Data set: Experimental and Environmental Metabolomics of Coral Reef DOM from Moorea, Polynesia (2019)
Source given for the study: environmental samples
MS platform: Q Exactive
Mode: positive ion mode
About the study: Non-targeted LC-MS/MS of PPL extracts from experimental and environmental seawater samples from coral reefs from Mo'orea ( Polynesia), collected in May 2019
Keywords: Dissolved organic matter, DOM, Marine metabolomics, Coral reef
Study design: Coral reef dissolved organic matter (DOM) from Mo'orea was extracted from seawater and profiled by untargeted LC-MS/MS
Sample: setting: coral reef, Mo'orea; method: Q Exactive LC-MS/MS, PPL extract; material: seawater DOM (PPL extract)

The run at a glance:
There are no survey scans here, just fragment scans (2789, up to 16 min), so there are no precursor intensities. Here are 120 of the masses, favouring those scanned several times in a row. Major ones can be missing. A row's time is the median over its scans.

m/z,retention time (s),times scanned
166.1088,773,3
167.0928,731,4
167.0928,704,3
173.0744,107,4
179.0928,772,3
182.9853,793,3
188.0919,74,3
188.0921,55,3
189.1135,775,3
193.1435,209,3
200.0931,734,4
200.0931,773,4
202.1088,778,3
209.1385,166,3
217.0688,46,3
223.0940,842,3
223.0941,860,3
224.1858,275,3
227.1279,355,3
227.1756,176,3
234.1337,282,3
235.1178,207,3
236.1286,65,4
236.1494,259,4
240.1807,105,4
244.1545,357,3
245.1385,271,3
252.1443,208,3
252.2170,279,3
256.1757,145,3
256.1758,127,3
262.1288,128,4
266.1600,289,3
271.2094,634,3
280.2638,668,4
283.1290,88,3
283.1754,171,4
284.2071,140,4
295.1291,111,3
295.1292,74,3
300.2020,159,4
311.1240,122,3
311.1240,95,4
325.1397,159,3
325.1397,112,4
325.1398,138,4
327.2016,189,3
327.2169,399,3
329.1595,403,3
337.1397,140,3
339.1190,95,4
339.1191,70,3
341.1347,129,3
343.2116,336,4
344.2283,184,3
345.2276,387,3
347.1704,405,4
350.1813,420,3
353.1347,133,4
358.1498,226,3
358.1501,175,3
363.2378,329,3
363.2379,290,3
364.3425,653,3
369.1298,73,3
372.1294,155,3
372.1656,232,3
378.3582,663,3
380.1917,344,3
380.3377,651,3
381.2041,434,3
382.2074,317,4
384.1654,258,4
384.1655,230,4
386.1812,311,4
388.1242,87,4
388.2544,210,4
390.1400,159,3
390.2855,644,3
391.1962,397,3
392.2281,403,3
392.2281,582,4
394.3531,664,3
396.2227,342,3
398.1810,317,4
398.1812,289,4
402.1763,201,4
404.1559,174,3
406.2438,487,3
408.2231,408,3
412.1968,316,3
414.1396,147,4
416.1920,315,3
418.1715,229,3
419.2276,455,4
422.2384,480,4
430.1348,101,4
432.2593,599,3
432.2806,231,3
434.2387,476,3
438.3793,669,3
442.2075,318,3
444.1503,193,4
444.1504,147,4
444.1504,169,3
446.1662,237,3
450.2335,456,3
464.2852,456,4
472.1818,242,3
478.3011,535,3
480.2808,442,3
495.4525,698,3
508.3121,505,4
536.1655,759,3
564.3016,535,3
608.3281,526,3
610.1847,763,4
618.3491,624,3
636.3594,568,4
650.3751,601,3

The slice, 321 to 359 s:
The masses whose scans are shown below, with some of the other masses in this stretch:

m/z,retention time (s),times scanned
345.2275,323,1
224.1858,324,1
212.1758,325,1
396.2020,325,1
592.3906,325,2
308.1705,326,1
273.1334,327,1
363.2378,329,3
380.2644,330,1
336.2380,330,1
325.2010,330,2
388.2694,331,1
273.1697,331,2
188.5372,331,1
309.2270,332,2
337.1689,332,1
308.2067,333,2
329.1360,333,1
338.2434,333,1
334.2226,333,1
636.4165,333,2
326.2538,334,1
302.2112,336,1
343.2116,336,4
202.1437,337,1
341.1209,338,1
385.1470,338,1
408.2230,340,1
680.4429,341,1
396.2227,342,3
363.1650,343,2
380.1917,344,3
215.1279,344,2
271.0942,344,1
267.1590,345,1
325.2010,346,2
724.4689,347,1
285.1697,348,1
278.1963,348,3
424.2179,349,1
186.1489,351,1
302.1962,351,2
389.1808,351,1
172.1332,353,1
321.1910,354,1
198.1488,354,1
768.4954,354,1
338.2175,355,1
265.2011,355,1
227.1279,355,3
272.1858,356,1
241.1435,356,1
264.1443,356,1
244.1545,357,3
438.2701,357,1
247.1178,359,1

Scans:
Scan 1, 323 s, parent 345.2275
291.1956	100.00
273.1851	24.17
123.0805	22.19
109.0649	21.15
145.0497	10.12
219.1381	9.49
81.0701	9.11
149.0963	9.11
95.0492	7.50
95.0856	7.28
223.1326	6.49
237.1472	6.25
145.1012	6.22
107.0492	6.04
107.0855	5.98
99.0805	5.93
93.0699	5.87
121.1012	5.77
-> Tentatively delta14-9-PhytoF, CCC(O)C=CC(O)C1CC(O)C(CCCCCCCC(=O)O)O1 or a related isomer (C18H32O6, [M+H]+). (p = 0.51).
Ranked candidates for C18H32O6 [M+H]+:
delta14-9-PhytoF, CCC(O)C=CC(O)C1CC(O)C(CCCCCCCC(=O)O)O1 (0.08)
FA 18:2+4O, CCC(O)C1CC(O)C(C=CC(O)CCCCCCCC(=O)O)O1 (0.05)
delta14-10-PhytoF, CCC(O)C=CC1OC(C(O)CCCCCCCC(=O)O)CC1O (0.04)
other (0.83)
Annotated peaks:
m/z 81.0701 C6H9+
m/z 93.0699 C7H9+
m/z 95.0492 C6H7O+
m/z 95.0856 C7H11+
m/z 99.0805 C6H11O+
m/z 107.0492 C7H7O+
m/z 107.0855 C8H11+
m/z 109.0649 C7H9O+
m/z 121.1012 C9H13+
m/z 123.0805 C8H11O+
m/z 145.0497 C6H9O4+
m/z 145.1012 C11H13+
m/z 149.0963 C10H13O+
m/z 273.1851 C18H25O2+
m/z 291.1956 C18H27O3+ (3 H2O lost)

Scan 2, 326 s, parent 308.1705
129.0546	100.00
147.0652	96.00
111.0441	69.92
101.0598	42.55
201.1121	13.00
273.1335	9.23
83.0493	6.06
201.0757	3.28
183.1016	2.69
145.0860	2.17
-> Ion formula C13H26NO7+; adduct and structure open. (p = 1.00).
Annotated peaks:
m/z 83.0493 C5H7O+
m/z 101.0598 C5H9O2+
m/z 111.0441 C6H7O2+
m/z 201.1121 C10H17O4+
m/z 273.1335 C13H21O6+ (H2O + NH3 lost)

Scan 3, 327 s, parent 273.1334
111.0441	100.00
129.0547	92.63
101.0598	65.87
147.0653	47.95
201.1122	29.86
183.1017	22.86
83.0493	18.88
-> Ion formula C13H21O6+; adduct and structure open. (p = 1.00).
Annotated peaks:
m/z 83.0493 C5H7O+
m/z 101.0598 C5H9O2+
m/z 111.0441 C6H7O2+
m/z 183.1017 C10H15O3+ (C3H6O3 lost)
m/z 201.1122 C10H17O4+ (C3H4O2 lost)

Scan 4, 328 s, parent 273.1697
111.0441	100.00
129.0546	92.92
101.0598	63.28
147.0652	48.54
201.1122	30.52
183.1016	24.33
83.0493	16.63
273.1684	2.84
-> Ion formula C14H25O5+; adduct and structure open. (p = 0.98).
Annotated peaks:
m/z 83.0493 C5H7O+
m/z 101.0598 C5H9O2+
m/z 111.0441 C6H7O2+
m/z 183.1016 C10H15O3+ (C4H10O2 lost)
m/z 201.1122 C10H17O4+ (C4H8O lost)
m/z 273.1684 C14H25O5+ precursor

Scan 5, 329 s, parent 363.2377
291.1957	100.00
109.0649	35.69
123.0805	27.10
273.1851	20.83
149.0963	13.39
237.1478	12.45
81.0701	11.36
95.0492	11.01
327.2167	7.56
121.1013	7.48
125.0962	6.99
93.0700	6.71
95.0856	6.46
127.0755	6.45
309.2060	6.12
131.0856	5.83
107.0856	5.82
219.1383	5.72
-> Likely formula C18H34O7 ([M+H]+, ion C18H35O7+). (p = 0.83).
Annotated peaks:
m/z 81.0701 C6H9+
m/z 93.0700 C7H9+
m/z 95.0492 C6H7O+
m/z 95.0856 C7H11+
m/z 107.0856 C8H11+
m/z 109.0649 C7H9O+
m/z 121.1013 C9H13+
m/z 123.0805 C8H11O+
m/z 125.0962 C8H13O+
m/z 127.0755 C7H11O2+
m/z 131.0856 C10H11+
m/z 149.0963 C10H13O+
m/z 273.1851 C18H25O2+
m/z 291.1957 C18H27O3+
m/z 309.2060 C18H29O4+ (3 H2O lost)
m/z 327.2167 C18H31O5+ (2 H2O lost)

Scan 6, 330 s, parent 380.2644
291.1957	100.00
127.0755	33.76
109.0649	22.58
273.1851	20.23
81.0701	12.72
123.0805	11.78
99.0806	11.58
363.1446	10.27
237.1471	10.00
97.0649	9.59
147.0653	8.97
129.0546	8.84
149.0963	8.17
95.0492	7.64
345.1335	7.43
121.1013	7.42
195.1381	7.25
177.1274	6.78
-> Likely formula C18H34O7 ([M+NH4]+, ion C18H38NO7+). (p = 0.91).
Annotated peaks:
m/z 81.0701 C6H9+
m/z 95.0492 C6H7O+
m/z 97.0649 C6H9O+
m/z 99.0806 C6H11O+
m/z 109.0649 C7H9O+
m/z 121.1013 C9H13+
m/z 123.0805 C8H11O+
m/z 127.0755 C7H11O2+
m/z 149.0963 C10H13O+
m/z 177.1274 C12H17O+
m/z 195.1381 C12H19O2+
m/z 291.1957 C18H27O3+

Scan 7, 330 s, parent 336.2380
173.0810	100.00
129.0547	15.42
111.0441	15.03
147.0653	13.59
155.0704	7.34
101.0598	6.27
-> Likely formula C16H30O6 ([M+NH4]+, ion C16H34NO6+). (p = 0.90).
Annotated peaks:
m/z 101.0598 C5H9O2+
m/z 111.0441 C6H7O2+
m/z 155.0704 C8H11O3+
m/z 173.0810 C8H13O4+

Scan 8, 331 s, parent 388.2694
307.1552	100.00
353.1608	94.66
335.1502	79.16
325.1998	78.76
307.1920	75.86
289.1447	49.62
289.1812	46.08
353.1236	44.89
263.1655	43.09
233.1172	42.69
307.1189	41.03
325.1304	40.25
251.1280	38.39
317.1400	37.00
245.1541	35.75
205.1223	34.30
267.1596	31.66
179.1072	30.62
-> Tentative composition C20H38NO6+. This scan alone may not settle the call. Some main peaks are unassigned, so the spectrum may be mixed.

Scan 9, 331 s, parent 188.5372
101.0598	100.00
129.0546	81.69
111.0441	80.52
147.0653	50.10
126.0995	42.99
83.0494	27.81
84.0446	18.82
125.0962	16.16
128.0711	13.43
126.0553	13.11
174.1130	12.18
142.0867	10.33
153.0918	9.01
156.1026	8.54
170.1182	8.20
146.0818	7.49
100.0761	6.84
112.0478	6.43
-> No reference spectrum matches. No formula scored well.

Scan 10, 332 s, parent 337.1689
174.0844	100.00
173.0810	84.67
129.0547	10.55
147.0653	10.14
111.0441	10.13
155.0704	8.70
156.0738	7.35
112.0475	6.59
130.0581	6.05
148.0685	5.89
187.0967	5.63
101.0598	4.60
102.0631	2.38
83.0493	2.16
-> Likely formula C14H22O8 ([M+NH4]+, ion C14H26NO8+). What was isolated is the M+1 isotope of that ion. (p = 0.84)

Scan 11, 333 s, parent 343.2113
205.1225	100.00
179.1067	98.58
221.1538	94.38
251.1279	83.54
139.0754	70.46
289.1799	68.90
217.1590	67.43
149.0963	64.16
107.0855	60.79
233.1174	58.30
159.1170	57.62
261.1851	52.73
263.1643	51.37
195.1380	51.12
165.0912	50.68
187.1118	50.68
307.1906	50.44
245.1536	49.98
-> Likely formula C18H30O6 ([M+H]+, ion C18H31O6+). (p = 0.91).
Annotated peaks:
m/z 107.0855 C8H11+
m/z 139.0754 C8H11O2+
m/z 149.0963 C10H13O+
m/z 159.1170 C12H15+
m/z 165.0912 C10H13O2+
m/z 179.1067 C11H15O2+
m/z 187.1118 C13H15O+
m/z 195.1380 C12H19O2+
m/z 217.1590 C15H21O+
m/z 221.1538 C14H21O2+
m/z 245.1536 C16H21O2+
m/z 261.1851 C17H25O2+
m/z 263.1643 C16H23O3+
m/z 289.1799 C18H25O3+ (3 H2O lost)
m/z 307.1906 C18H27O4+ (2 H2O lost)

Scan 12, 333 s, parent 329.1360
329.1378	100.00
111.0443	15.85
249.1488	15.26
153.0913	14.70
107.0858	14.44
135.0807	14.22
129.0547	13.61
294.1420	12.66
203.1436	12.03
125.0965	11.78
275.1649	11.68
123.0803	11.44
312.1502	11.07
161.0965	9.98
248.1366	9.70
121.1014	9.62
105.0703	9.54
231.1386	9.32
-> Ion formula C17H22NaO5+; adduct and structure open. This ion alone may not settle the call. (p = 0.94).
Annotated peaks:
m/z 105.0703 C8H9+
m/z 107.0858 C8H11+
m/z 111.0443 C6H7O2+
m/z 121.1014 C9H13+
m/z 123.0803 C8H11O+
m/z 125.0965 C8H13O+
m/z 135.0807 C9H11O+
m/z 153.0913 C9H13O2+
m/z 161.0965 C11H13O+
m/z 203.1436 C14H19O+
m/z 231.1386 C15H19O2+ (C2H3NaO3 lost)
m/z 249.1488 C15H21O3+ (C2HNaO2 lost)
m/z 329.1378 C17H22NaO5+ precursor

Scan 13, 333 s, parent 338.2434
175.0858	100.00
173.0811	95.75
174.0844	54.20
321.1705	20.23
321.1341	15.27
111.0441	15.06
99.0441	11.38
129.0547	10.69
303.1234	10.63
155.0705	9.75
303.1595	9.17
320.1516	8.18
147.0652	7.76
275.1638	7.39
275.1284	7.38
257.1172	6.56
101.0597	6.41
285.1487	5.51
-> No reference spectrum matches. No formula scored well. Small ions: 155.0705 C8H11O3+, 111.0441 C6H7O2+, 101.0597 C5H9O2+, 99.0441 C5H7O2+.

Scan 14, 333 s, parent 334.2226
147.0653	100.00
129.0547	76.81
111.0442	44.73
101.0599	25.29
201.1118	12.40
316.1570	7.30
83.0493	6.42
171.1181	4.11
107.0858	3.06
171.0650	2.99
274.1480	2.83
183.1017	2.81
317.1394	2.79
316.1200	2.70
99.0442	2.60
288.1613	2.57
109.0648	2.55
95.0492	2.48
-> Likely formula C16H28O6 ([M+NH4]+, ion C16H32NO6+). (p = 0.98).
Annotated peaks:
m/z 83.0493 C5H7O+
m/z 101.0599 C5H9O2+
m/z 111.0442 C6H7O2+
m/z 201.1118 C10H17O4+

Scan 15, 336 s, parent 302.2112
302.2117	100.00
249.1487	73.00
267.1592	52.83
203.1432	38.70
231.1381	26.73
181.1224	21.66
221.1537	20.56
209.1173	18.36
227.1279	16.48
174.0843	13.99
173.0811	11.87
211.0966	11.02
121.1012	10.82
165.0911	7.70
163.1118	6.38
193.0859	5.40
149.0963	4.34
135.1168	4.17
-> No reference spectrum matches. No formula scored well. Small ions: 165.0911 C10H13O2+, 163.1118 C11H15O+, 149.0963 C10H13O+, 135.1168 C10H15+, 121.1012 C9H13+.

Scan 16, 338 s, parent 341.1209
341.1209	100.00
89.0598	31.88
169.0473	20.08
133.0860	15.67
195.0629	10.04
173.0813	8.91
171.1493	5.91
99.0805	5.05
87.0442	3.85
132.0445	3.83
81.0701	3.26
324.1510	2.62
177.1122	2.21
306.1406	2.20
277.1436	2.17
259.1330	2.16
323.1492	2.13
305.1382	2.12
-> Likely formula C14H22O8 ([M+Na]+, ion C14H22NaO8+). (p = 0.93).
Annotated peaks:
m/z 81.0701 C6H9+
m/z 87.0442 C4H7O2+
m/z 89.0598 C4H9O2+
m/z 99.0805 C6H11O+
m/z 133.0860 C6H13O3+
m/z 169.0473 C6H10NaO4+
m/z 173.0813 C8H13O4+
m/z 177.1122 C8H17O4+
m/z 195.0629 C8H12NaO4+
m/z 341.1209 C14H22NaO8+ precursor

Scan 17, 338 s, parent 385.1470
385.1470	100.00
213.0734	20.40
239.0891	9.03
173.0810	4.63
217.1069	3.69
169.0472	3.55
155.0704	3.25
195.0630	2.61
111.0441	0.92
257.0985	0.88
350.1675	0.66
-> Likely formula C16H26O9 ([M+Na]+, ion C16H26NaO9+). (p = 1.00).
Ranked candidates for C16H26O9 [M+Na]+:
O=C(O)CCCCC(=O)OCCOC(=O)CCCCC(=O)OCCO (in silico) (0.19)
other (0.81)
Annotated peaks:
m/z 111.0441 C6H7O2+
m/z 155.0704 C8H11O3+
m/z 169.0472 C6H10NaO4+
m/z 173.0810 C8H13O4+
m/z 195.0630 C8H12NaO4+
m/z 213.0734 C8H14NaO5+
m/z 217.1069 C10H17O5+
m/z 239.0891 C10H16NaO5+
m/z 385.1470 C16H26NaO9+ precursor

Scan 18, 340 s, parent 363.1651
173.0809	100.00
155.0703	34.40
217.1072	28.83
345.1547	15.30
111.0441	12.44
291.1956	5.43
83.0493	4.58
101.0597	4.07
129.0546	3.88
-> Tentatively O=C(O)CCCCC(=O)OCCOCCOC(=O)CCCCC(=O)O (C16H26O9, [M+H]+). (p = 0.56).
Ranked candidates for C16H26O9 [M+H]+:
O=C(O)CCCCC(=O)OCCOCCOC(=O)CCCCC(=O)O (0.56)
other (0.44)
Annotated peaks:
m/z 83.0493 C5H7O+
m/z 101.0597 C5H9O2+
m/z 111.0441 C6H7O2+
m/z 155.0703 C8H11O3+
m/z 173.0809 C8H13O4+
m/z 217.1072 C10H17O5+
m/z 345.1547 C16H25O8+ (H2O lost)

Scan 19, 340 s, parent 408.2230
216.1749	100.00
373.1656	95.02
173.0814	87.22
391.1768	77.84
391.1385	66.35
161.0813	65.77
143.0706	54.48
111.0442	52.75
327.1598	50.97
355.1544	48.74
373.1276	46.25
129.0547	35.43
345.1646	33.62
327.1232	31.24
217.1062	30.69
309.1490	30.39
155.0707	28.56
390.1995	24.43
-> Tentative composition C18H34NO9+. This scan alone may not settle the call.

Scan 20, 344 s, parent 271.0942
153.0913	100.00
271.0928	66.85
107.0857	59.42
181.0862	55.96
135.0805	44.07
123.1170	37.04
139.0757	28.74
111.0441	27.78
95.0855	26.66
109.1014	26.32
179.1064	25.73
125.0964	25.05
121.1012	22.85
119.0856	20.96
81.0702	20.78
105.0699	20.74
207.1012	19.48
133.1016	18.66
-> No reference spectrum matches. Formula candidates: C14H16NaO4+, score 0.15. Small ions: 153.0913 C9H13O2+, 139.0757 C8H11O2+, 135.0805 C9H11O+, 133.1016 C10H13+, 125.0964 C8H13O+, 121.1012 C9H13+, 119.0856 C9H11+, 111.0441 C6H7O2+, 109.1014 C8H13+, 107.0857 C8H11+, 105.0699 C8H9+, 95.0855 C7H11+, 81.0702 C6H9+.

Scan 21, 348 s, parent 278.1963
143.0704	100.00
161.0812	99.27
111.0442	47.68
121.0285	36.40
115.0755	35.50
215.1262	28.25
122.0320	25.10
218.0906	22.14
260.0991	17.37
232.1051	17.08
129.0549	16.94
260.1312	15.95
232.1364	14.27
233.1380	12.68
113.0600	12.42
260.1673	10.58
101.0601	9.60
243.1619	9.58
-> Likely formula C13H24O5 ([M+NH4]+, ion C13H28NO5+). (p = 0.90).
Ranked candidates for C13H24O5 [M+NH4]+:
O=C(O)CCCCCC(=O)OCCCCCCO (in silico) (0.07)
6-O-(6-hydroxyhexyl) 1-O-methyl hexanedioate, COC(=O)CCCCC(=O)OCCCCCCO (0.04)
other (0.89)
Annotated peaks:
m/z 101.0601 C5H9O2+
m/z 111.0442 C6H7O2+
m/z 113.0600 C6H9O2+
m/z 115.0755 C6H11O2+
m/z 121.0285 C7H5O2+
m/z 143.0704 C7H11O3+
m/z 161.0812 C7H13O4+
m/z 233.1380 C11H21O5+ (C2H7N lost)

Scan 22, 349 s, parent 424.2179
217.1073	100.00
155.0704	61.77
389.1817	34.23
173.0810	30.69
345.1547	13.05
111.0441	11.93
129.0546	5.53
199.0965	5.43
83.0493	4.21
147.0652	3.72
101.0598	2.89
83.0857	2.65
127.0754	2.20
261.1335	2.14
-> Likely formula C18H30O10 ([M+NH4]+, ion C18H34NO10+). (p = 0.97).
Ranked candidates for C18H30O10 [M+NH4]+:
O=C(O)CCCCC(=O)OCCOCCOCCOC(=O)CCCCC(=O)O (0.30)
O=C(CCCCC(=O)OCCOC(=O)CCCCC(=O)OCCO)OCCO (0.05)
O=C(O)CCCCC(=O)OCCOCCOC(=O)CCCCC(=O)OCCO (in silico) (0.03)
other (0.62)
Annotated peaks:
m/z 83.0493 C5H7O+
m/z 111.0441 C6H7O2+
m/z 155.0704 C8H11O3+
m/z 173.0810 C8H13O4+
m/z 199.0965 C10H15O4+
m/z 217.1073 C10H17O5+
m/z 345.1547 C16H25O8+
m/z 389.1817 C18H29O9+ (H2O + NH3 lost)

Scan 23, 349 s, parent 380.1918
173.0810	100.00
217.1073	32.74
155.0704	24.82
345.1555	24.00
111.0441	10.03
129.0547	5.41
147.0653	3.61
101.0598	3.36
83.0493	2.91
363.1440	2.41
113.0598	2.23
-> Elutes with scan 18, and together they fit one molecule, C16H26O9, as [M+H]+ there and [M+NH4]+ here. Likely O=C(O)CCCCC(=O)OCCOCCOC(=O)CCCCC(=O)O (C16H26O9, [M+NH4]+). (p = 0.79).
Ranked candidates for C16H26O9 [M+NH4]+:
O=C(O)CCCCC(=O)OCCOCCOC(=O)CCCCC(=O)O (0.79)
other (0.21)
Annotated peaks:
m/z 111.0441 C6H7O2+
m/z 155.0704 C8H11O3+
m/z 173.0810 C8H13O4+
m/z 217.1073 C10H17O5+
m/z 345.1555 C16H25O8+ (H2O + NH3 lost)

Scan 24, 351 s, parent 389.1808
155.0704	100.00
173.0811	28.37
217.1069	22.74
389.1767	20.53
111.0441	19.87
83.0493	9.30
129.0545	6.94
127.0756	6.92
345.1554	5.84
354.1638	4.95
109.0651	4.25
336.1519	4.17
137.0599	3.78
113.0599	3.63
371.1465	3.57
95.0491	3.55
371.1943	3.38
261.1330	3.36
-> Elutes with scan 22, and the two masses fit one molecule, C18H30O10, as [M+NH4]+ there and [M+H-H2O]+ here. From this scan alone: Tentatively 1,4,7,14,17-pentaoxacyclotricosane-8,13,18,23-tetrone, O=C1CCCCC(=O)OCCOC(=O)CCCCC(=O)OCCOCCO1 or a related isomer (C18H28O9, [M+H]+). (p = 0.51).
Ranked candidates:
1,4,7,14,17-pentaoxacyclotricosane-8,13,18,23-tetrone, O=C1CCCCC(=O)OCCOC(=O)CCCCC(=O)OCCOCCO1 as [M+H]+ (0.12)
O=C(CCCCC(=O)OCCOC(=O)CCCCC(=O)OCCO)OCCO as [M+H-H2O]+ (0.05)
O=C(O)CCCCC(=O)OCCOCCOCCOC(=O)CCCCC(=O)O as [M+H-H2O]+ (0.04)
other (0.79)
Annotated peaks:
m/z 83.0493 C5H7O+
m/z 109.0651 C7H9O+
m/z 111.0441 C6H7O2+
m/z 127.0756 C7H11O2+
m/z 155.0704 C8H11O3+
m/z 173.0811 C8H13O4+
m/z 217.1069 C10H17O5+
m/z 345.1554 C16H25O8+ (C2H4O lost)
m/z 389.1767 C18H29O9+ precursor

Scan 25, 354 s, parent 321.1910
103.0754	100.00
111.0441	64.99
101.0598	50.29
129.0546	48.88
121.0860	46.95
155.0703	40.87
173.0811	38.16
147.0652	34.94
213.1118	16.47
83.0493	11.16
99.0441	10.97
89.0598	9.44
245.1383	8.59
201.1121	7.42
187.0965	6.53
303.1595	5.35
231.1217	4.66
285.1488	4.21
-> Likely formula C15H28O7 ([M+H]+, ion C15H29O7+). (p = 0.98). Class: Fatty Acyls.
Annotated peaks:
m/z 83.0493 C5H7O+
m/z 89.0598 C4H9O2+
m/z 99.0441 C5H7O2+
m/z 101.0598 C5H9O2+
m/z 103.0754 C5H11O2+
m/z 111.0441 C6H7O2+
m/z 121.0860 C5H13O3+
m/z 155.0703 C8H11O3+
m/z 173.0811 C8H13O4+
m/z 187.0965 C9H15O4+
m/z 201.1121 C10H17O4+
m/z 245.1383 C12H21O5+ (C3H8O2 lost)

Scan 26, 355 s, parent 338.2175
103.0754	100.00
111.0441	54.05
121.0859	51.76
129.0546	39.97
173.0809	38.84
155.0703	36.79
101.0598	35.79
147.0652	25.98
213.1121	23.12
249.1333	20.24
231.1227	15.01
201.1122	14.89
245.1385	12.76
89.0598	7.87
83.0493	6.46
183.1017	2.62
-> Elutes with scan 25, and the two masses fit one molecule, C15H28O7, as [M+H]+ there and [M+NH4]+ here. So this ion is probably C15H32NO7+.
Annotated peaks:
m/z 83.0493 C5H7O+
m/z 89.0598 C4H9O2+
m/z 101.0598 C5H9O2+
m/z 103.0754 C5H11O2+
m/z 111.0441 C6H7O2+
m/z 121.0859 C5H13O3+
m/z 155.0703 C8H11O3+
m/z 173.0809 C8H13O4+
m/z 245.1385 C12H21O5+
m/z 249.1333 C11H21O6+ (C4H11NO lost)

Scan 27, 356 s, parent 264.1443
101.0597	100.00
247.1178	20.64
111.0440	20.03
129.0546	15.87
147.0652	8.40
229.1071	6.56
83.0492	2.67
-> Ion formula C11H22NO6+; adduct and structure open. (p = 1.00).
Annotated peaks:
m/z 101.0597 C5H9O2+
m/z 111.0440 C6H7O2+
m/z 229.1071 C11H17O5+ (H2O + NH3 lost)
m/z 247.1178 C11H19O6+ (NH3 lost)

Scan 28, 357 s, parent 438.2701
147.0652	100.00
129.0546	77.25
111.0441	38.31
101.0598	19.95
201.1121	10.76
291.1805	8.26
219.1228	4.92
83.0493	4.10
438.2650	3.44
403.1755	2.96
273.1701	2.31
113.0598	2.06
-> Likely formula C20H36O9 ([M+NH4]+, ion C20H40NO9+). (p = 0.97).
Annotated peaks:
m/z 83.0493 C5H7O+
m/z 101.0598 C5H9O2+
m/z 111.0441 C6H7O2+
m/z 201.1121 C10H17O4+
m/z 219.1228 C10H19O5+
m/z 291.1805 C14H27O6+
m/z 438.2650 C20H40NO9+ precursor

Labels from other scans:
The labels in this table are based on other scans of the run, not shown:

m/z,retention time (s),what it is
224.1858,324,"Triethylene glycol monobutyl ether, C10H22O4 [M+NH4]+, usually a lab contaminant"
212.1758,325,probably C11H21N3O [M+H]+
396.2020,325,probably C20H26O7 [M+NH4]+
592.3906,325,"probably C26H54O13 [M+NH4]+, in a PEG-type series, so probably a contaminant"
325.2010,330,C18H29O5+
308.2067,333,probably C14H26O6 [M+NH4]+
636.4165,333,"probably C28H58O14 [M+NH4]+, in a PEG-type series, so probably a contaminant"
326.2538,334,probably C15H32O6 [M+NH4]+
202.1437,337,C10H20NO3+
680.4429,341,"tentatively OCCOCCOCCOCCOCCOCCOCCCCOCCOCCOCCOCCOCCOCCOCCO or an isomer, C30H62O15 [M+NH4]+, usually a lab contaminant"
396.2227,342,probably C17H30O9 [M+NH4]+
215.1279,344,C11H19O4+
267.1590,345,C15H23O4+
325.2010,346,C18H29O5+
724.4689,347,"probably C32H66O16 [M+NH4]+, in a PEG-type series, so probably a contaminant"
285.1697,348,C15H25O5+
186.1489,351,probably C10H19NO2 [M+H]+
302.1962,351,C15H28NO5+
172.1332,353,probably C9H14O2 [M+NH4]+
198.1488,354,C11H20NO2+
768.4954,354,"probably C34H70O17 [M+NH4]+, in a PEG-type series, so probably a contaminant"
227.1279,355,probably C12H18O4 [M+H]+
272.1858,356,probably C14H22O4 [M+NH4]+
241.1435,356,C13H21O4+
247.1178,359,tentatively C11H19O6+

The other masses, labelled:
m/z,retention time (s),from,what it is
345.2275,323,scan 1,"tentatively delta14-9-PhytoF or an isomer, C18H32O6 [M+H]+"
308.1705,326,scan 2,C13H26NO7+
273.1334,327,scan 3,C13H21O6+
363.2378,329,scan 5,probably C18H34O7 [M+H]+
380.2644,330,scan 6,probably C18H34O7 [M+NH4]+
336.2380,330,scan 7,probably C16H30O6 [M+NH4]+
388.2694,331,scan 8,tentatively C20H38NO6+ (the spectrum may be mixed)
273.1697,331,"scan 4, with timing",probably [M+H-H2O]+ of the molecule that gives 308.2067 (C14H26O6)
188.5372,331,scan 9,unknown
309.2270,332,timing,probably [M+H]+ of the molecule that gives 326.2538 (C15H32O6)
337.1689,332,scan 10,perhaps an isotope peak of C14H26NO8+
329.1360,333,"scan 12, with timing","probably C17H22NaO5+, though it may just be [M+K]+ of the molecule that gives 308.2067 (C14H26O6)"
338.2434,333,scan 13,unknown
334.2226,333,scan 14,probably C16H28O6 [M+NH4]+
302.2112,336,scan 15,unknown
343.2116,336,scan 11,probably C18H30O6 [M+H]+
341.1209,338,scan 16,probably C14H22O8 [M+Na]+
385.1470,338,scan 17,probably C16H26O9 [M+Na]+
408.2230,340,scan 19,tentatively C18H34NO9+
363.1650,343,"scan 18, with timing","probably [M+H]+ of the molecule that gives 380.1917 (likely O=C(O)CCCCC(=O)OCCOCCOC(=O)CCCCC(=O)O), usually a lab contaminant"
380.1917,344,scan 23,"likely O=C(O)CCCCC(=O)OCCOCCOC(=O)CCCCC(=O)O, C16H26O9 [M+NH4]+, usually a lab contaminant"
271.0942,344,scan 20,unknown
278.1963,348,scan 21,probably C13H24O5 [M+NH4]+
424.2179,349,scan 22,probably C18H30O10 [M+NH4]+
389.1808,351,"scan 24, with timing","tentatively 1,4,7,14,17-pentaoxacyclotricosane-8,13,18,23-tetrone or an isomer, C18H28O9 [M+H]+, usually a lab contaminant, though it may just be [M+H-H2O]+ of the molecule that gives 424.2179 (C18H30O10)"
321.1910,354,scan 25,probably C15H28O7 [M+H]+
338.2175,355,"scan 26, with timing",probably [M+NH4]+ of the molecule that gives 321.1910 (C15H28O7)
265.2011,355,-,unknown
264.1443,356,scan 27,C11H22NO6+
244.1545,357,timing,probably [M+NH4]+ of the molecule that gives 227.1279 (C12H18O4)
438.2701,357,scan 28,probably C20H36O9 [M+NH4]+

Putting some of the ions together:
- At 333 s, 2 masses probably come from one molecule, C14H26O6: 308.2067 [M+NH4]+ and 273.1697 [M+H-H2O]+.
- At 334 s, 2 masses probably come from one molecule, C15H32O6: 326.2538 [M+NH4]+ and 309.2270 [M+H]+.
- At 344 s, 2 masses probably come from one molecule, likely O=C(O)CCCCC(=O)OCCOCCOC(=O)CCCCC(=O)O (C16H26O9), usually a lab contaminant: 380.1917 [M+NH4]+ and 363.1650 [M+H]+.
- At 354 s, 2 masses probably come from one molecule, C15H28O7: 321.1910 [M+H]+ and 338.2175 [M+NH4]+.
- At 355 s, 2 masses probably come from one molecule, C12H18O4: 227.1279 [M+H]+ and 244.1545 [M+NH4]+.